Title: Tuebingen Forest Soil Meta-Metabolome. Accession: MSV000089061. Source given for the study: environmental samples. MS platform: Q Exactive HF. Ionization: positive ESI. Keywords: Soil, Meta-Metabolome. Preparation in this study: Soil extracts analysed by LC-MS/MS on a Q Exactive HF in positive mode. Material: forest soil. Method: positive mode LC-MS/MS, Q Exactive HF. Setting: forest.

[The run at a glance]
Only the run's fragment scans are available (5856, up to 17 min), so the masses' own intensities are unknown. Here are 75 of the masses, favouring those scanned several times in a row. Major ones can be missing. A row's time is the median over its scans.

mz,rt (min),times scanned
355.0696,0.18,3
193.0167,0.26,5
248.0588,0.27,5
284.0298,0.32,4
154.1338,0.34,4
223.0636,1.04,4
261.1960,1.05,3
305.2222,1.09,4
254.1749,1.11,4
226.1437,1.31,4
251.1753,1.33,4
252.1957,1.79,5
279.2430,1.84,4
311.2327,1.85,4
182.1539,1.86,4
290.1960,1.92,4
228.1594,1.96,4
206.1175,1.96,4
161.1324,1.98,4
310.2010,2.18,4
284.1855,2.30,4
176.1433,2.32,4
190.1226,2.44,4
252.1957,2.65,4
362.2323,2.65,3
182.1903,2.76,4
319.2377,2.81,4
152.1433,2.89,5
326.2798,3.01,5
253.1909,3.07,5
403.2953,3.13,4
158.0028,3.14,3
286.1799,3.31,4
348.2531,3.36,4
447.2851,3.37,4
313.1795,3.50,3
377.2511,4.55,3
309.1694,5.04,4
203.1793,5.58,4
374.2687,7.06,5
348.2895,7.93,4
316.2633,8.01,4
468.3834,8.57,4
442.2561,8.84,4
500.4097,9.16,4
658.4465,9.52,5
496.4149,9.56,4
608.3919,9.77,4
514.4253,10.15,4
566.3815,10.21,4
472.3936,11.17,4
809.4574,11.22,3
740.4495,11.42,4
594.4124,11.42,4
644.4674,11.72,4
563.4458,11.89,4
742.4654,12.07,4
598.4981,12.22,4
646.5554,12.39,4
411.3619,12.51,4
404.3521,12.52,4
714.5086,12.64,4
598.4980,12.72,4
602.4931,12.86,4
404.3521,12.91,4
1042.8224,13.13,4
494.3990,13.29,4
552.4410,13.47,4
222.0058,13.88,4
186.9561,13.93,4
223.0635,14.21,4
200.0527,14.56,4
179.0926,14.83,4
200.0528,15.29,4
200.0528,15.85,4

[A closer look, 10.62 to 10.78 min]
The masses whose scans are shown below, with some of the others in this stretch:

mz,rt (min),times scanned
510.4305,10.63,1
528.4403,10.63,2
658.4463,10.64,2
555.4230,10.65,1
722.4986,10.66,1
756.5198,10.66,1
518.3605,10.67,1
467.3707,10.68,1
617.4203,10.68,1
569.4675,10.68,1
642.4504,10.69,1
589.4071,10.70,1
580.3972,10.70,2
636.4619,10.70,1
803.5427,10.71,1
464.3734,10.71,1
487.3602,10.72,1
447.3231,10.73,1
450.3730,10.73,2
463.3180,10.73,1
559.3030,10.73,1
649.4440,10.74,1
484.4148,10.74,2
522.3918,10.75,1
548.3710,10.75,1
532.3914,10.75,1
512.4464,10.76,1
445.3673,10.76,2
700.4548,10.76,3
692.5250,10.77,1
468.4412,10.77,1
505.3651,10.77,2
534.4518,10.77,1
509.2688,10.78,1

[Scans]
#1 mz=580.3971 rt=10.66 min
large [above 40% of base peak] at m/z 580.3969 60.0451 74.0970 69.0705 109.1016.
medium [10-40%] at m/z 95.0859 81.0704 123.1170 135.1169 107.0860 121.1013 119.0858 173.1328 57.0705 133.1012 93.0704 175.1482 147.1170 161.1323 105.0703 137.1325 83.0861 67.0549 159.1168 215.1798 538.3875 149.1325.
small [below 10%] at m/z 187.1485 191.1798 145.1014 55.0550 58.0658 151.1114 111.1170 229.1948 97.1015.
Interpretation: Ion formula probably C34H55NNaO5+. This ion alone may not settle the call. (p = 0.82).
Annotated peaks:
55.0550 C4H7+
57.0705 C4H9+
58.0658 C3H8N+
60.0451 C2H6NO+
67.0549 C5H7+
69.0705 C5H9+
74.0970 C4H12N+
81.0704 C6H9+
83.0861 C6H11+
93.0704 C7H9+
95.0859 C7H11+
97.1015 C7H13+
105.0703 C8H9+
107.0860 C8H11+
109.1016 C8H13+
111.1170 C8H15+
119.0858 C9H11+
137.1325 C10H17+
151.1114 C10H15O+
175.1482 C13H19+
187.1485 C14H19+
191.1798 C14H23+
215.1798 C16H23+
229.1948 C17H25+
538.3875 C32H53NNaO4+ (loss of C2H2O)
580.3969 C34H55NNaO5+ (precursor)

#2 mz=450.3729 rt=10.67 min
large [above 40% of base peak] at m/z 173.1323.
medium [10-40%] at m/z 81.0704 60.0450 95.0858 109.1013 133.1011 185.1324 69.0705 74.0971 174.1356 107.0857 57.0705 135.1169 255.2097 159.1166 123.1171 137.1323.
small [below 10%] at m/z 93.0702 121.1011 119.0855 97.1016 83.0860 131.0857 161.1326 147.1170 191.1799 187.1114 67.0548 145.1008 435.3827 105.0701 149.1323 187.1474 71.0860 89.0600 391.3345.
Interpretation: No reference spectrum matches. Ranked ion formulas (unconfirmed): C31H48NO+, score 0.76. Assuming C31H48NO+: peaks explained: 191.1799 C14H23+, 187.1474 C14H19+, 187.1114 C13H15O+, 137.1323 C10H17+, 119.0855 C9H11+, 109.1013 C8H13+, 107.0857 C8H11+, 105.0701 C8H9+, 97.1016 C7H13+, 95.0858 C7H11+, 93.0702 C7H9+, 83.0860 C6H11+, 81.0704 C6H9+, 74.0971 C4H12N+, 71.0860 C5H11+, 69.0705 C5H9+, 67.0548 C5H7+, 60.0450 C2H6NO+, 57.0705 C4H9+.

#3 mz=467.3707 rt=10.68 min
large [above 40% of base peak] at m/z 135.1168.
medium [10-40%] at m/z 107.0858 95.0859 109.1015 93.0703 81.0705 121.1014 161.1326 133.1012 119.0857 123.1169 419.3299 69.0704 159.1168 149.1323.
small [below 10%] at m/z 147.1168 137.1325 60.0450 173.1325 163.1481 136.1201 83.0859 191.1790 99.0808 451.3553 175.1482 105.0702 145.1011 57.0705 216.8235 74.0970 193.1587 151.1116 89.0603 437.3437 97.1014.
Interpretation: C26H52NaO5+; most likely C26H52O5 as [M+Na]+. No structure assigned. (p = 0.82). Class: Organooxygen compounds. This ion alone may not settle the call.
Annotated peaks:
57.0705 C4H9+
69.0704 C5H9+
81.0705 C6H9+
83.0859 C6H11+
93.0703 C7H9+
95.0859 C7H11+
97.1014 C7H13+
99.0808 C6H11O+
105.0702 C8H9+
107.0858 C8H11+
109.1015 C8H13+
119.0857 C9H11+
137.1325 C10H17+
151.1116 C10H15O+
163.1481 C12H19+
175.1482 C13H19+
191.1790 C14H23+
193.1587 C13H21O+

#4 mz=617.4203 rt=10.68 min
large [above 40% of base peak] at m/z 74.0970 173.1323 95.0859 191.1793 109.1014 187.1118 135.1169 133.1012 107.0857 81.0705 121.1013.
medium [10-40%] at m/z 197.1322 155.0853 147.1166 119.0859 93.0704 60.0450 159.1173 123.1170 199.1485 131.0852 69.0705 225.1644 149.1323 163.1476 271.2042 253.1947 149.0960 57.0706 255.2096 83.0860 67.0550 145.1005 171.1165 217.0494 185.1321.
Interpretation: Ion formula probably C40H57O5+. This ion alone may not settle the call. (p = 0.52).
Annotated peaks:
57.0706 C4H9+
67.0550 C5H7+
69.0705 C5H9+
81.0705 C6H9+
83.0860 C6H11+
93.0704 C7H9+
95.0859 C7H11+
107.0857 C8H11+
109.1014 C8H13+
119.0859 C9H11+
149.0960 C10H13O+
155.0853 C12H11+
163.1476 C12H19+
187.1118 C13H15O+
191.1793 C14H23+
197.1322 C15H17+
199.1485 C15H19+
217.0494 C12H9O4+
225.1644 C17H21+
253.1947 C19H25+

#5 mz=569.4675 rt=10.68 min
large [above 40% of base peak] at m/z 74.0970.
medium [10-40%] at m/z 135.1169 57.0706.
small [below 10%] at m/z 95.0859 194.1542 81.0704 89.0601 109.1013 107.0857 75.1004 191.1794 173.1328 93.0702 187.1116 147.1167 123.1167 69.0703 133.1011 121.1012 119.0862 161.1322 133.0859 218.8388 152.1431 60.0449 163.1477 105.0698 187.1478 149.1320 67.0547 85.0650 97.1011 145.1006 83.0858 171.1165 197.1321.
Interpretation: Ion formula probably C36H61N2O3+. (p = 0.58).
Annotated peaks:
57.0706 C4H9+
74.0970 C4H12N+
81.0704 C6H9+
93.0702 C7H9+
95.0859 C7H11+
107.0857 C8H11+
109.1013 C8H13+
191.1794 C14H23+
194.1542 C12H20NO+

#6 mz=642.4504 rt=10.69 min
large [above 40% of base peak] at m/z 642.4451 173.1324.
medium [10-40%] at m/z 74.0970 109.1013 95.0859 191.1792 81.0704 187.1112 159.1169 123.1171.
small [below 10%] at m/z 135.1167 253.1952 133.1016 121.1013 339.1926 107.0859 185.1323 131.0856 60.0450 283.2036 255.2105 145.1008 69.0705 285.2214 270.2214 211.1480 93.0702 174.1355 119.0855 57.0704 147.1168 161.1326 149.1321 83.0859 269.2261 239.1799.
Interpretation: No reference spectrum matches. No formula scored well. By mass alone: 119.0855 C9H11+, 109.1013 C8H13+, 107.0859 C8H11+, 95.0859 C7H11+, 93.0702 C7H9+, 83.0859 C6H11+, 81.0704 C6H9+, 74.0970 C4H12N+.

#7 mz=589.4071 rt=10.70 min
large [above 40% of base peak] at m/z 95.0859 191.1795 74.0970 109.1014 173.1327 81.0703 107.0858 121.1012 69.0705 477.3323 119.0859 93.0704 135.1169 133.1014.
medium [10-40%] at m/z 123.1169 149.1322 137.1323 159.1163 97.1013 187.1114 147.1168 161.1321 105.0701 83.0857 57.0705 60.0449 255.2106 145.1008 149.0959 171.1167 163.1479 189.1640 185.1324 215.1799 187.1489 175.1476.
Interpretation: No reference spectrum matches. No formula scored well. By mass alone: 163.1479 C12H19+, 149.0959 C10H13O+, 137.1323 C10H17+, 119.0859 C9H11+, 109.1014 C8H13+, 107.0858 C8H11+, 105.0701 C8H9+, 97.1013 C7H13+, 95.0859 C7H11+, 93.0704 C7H9+, 83.0857 C6H11+, 81.0703 C6H9+, 60.0449 C2H6NO+.

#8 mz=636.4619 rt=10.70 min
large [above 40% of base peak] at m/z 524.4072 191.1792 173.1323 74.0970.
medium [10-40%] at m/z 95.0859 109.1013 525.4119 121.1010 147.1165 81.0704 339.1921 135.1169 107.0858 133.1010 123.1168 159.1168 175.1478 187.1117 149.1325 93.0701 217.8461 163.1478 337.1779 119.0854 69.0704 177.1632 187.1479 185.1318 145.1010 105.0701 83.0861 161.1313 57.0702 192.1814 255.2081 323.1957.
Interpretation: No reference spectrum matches. No formula scored well. By mass alone: 163.1478 C12H19+, 119.0854 C9H11+, 109.1013 C8H13+, 107.0858 C8H11+, 105.0701 C8H9+, 95.0859 C7H11+, 93.0701 C7H9+, 83.0861 C6H11+, 81.0704 C6H9+, 74.0970 C4H12N+, 69.0704 C5H9+, 57.0702 C4H9+.

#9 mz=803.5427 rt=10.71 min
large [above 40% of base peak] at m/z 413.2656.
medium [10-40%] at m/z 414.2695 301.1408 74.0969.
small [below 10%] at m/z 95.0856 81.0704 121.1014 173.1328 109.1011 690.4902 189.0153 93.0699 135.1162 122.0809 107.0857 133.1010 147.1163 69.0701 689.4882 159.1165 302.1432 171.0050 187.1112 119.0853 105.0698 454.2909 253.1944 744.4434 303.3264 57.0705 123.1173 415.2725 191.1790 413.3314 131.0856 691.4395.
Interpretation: The ion is C48H76NaO8+. (p = 1.00). Class: Benzene and substituted derivatives.
Annotated peaks:
81.0704 C6H9+
93.0699 C7H9+
95.0856 C7H11+
107.0857 C8H11+
109.1011 C8H13+
189.0153 C8H6NaO4+
301.1408 C16H22NaO4+
413.2656 C24H38NaO4+

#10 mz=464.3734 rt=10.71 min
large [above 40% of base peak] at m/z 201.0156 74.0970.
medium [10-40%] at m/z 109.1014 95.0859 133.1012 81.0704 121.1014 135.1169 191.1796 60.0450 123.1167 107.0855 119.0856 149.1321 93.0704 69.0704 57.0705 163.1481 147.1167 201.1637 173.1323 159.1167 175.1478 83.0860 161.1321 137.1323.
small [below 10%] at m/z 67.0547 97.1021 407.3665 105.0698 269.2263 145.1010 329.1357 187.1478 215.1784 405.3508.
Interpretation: Ion formula probably C28H50NO4+. This scan alone may not settle the call. (p = 0.80).
Annotated peaks:
57.0705 C4H9+
67.0547 C5H7+
69.0704 C5H9+
81.0704 C6H9+
83.0860 C6H11+
93.0704 C7H9+
95.0859 C7H11+
97.1021 C7H13+
105.0698 C8H9+
107.0855 C8H11+
109.1014 C8H13+
119.0856 C9H11+
137.1323 C10H17+
163.1481 C12H19+
175.1478 C13H19+
187.1478 C14H19+
191.1796 C14H23+
201.1637 C15H21+

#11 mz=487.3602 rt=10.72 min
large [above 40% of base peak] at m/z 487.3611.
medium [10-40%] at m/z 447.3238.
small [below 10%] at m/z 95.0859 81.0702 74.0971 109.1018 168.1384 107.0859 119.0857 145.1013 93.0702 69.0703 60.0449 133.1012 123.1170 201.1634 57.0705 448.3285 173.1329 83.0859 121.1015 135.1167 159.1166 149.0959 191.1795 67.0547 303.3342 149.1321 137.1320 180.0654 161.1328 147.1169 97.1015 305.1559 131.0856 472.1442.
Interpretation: C25H52NaO7+; most likely C25H52O7 as [M+Na]+. No structure assigned. (p = 0.87). Class: Organooxygen compounds. This ion alone may not settle the call.
Annotated peaks:
57.0705 C4H9+
67.0547 C5H7+
69.0703 C5H9+
81.0702 C6H9+
83.0859 C6H11+
93.0702 C7H9+
95.0859 C7H11+
97.1015 C7H13+
107.0859 C8H11+
109.1018 C8H13+
119.0857 C9H11+
137.1320 C10H17+
149.0959 C10H13O+
191.1795 C14H23+
201.1634 C15H21+
487.3611 C25H52NaO7+ (precursor)

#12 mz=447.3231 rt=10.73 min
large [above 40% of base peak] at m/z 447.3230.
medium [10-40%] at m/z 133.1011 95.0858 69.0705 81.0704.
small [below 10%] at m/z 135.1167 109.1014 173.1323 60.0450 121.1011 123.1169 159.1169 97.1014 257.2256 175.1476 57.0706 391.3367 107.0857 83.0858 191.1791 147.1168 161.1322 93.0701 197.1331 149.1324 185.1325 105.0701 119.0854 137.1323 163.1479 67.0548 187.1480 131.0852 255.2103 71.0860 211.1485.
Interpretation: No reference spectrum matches. No formula scored well. By mass alone: 163.1479 C12H19+, 137.1323 C10H17+, 119.0854 C9H11+, 109.1014 C8H13+, 107.0857 C8H11+, 105.0701 C8H9+, 97.1014 C7H13+, 95.0858 C7H11+, 93.0701 C7H9+, 83.0858 C6H11+, 81.0704 C6H9+, 71.0860 C5H11+.

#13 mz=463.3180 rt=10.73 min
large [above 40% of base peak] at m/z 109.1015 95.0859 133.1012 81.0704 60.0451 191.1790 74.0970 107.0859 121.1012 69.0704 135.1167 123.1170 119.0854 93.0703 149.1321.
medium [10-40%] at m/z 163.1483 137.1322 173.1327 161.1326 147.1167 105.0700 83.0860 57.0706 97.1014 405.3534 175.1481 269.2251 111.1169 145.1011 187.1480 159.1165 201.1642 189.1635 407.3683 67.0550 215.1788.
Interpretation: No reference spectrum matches. No formula scored well. By mass alone: 163.1483 C12H19+, 137.1322 C10H17+, 119.0854 C9H11+, 111.1169 C8H15+, 109.1015 C8H13+, 107.0859 C8H11+, 105.0700 C8H9+, 97.1014 C7H13+, 95.0859 C7H11+, 93.0703 C7H9+, 83.0860 C6H11+, 81.0704 C6H9+.

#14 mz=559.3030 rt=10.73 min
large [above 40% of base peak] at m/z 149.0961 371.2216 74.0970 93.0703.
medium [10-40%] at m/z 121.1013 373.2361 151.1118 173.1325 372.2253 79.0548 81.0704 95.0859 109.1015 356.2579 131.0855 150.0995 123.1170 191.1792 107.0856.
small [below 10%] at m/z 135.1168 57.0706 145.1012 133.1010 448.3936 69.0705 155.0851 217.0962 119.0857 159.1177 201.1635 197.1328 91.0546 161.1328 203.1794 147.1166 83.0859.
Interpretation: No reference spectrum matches. No formula scored well. By mass alone: 151.1118 C10H15O+, 149.0961 C10H13O+, 119.0857 C9H11+, 109.1015 C8H13+, 107.0856 C8H11+, 95.0859 C7H11+, 93.0703 C7H9+, 91.0546 C7H7+, 83.0859 C6H11+, 81.0704 C6H9+.

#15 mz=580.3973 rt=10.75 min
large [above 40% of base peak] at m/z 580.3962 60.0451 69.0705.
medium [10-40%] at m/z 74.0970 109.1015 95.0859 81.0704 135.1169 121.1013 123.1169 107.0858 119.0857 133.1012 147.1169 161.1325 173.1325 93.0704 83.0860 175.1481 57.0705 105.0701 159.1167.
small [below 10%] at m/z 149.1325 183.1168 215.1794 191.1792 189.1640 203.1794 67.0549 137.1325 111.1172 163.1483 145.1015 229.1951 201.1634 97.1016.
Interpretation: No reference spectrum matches. No formula scored well. By mass alone: 163.1483 C12H19+, 137.1325 C10H17+, 119.0857 C9H11+, 111.1172 C8H15+, 109.1015 C8H13+, 107.0858 C8H11+, 105.0701 C8H9+, 97.1016 C7H13+, 95.0859 C7H11+, 93.0704 C7H9+, 83.0860 C6H11+, 81.0704 C6H9+.

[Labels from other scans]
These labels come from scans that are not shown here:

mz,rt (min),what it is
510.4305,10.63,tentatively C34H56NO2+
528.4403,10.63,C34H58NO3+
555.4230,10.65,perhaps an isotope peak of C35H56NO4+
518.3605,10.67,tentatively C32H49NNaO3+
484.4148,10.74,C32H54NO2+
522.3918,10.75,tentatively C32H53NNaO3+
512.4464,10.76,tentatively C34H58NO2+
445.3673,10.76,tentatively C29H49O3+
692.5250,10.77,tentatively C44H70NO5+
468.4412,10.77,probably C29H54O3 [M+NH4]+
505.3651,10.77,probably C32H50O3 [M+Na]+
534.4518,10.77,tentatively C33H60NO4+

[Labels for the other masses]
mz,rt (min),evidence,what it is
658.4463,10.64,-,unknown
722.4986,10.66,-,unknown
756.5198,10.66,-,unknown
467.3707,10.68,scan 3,probably C26H52O5 [M+Na]+
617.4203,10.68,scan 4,tentatively C40H57O5+
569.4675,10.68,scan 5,tentatively C36H61N2O3+
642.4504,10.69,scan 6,unknown
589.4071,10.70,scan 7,unknown
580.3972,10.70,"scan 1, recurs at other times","tentatively C34H55NNaO5+ (perhaps background, or a peak's tail)"
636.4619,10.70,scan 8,unknown
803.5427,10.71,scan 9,C48H76NaO8+
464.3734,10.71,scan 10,tentatively C28H50NO4+
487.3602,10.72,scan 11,probably C25H52O7 [M+Na]+
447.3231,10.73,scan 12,unknown
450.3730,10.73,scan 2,unknown
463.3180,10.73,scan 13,unknown
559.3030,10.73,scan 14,unknown
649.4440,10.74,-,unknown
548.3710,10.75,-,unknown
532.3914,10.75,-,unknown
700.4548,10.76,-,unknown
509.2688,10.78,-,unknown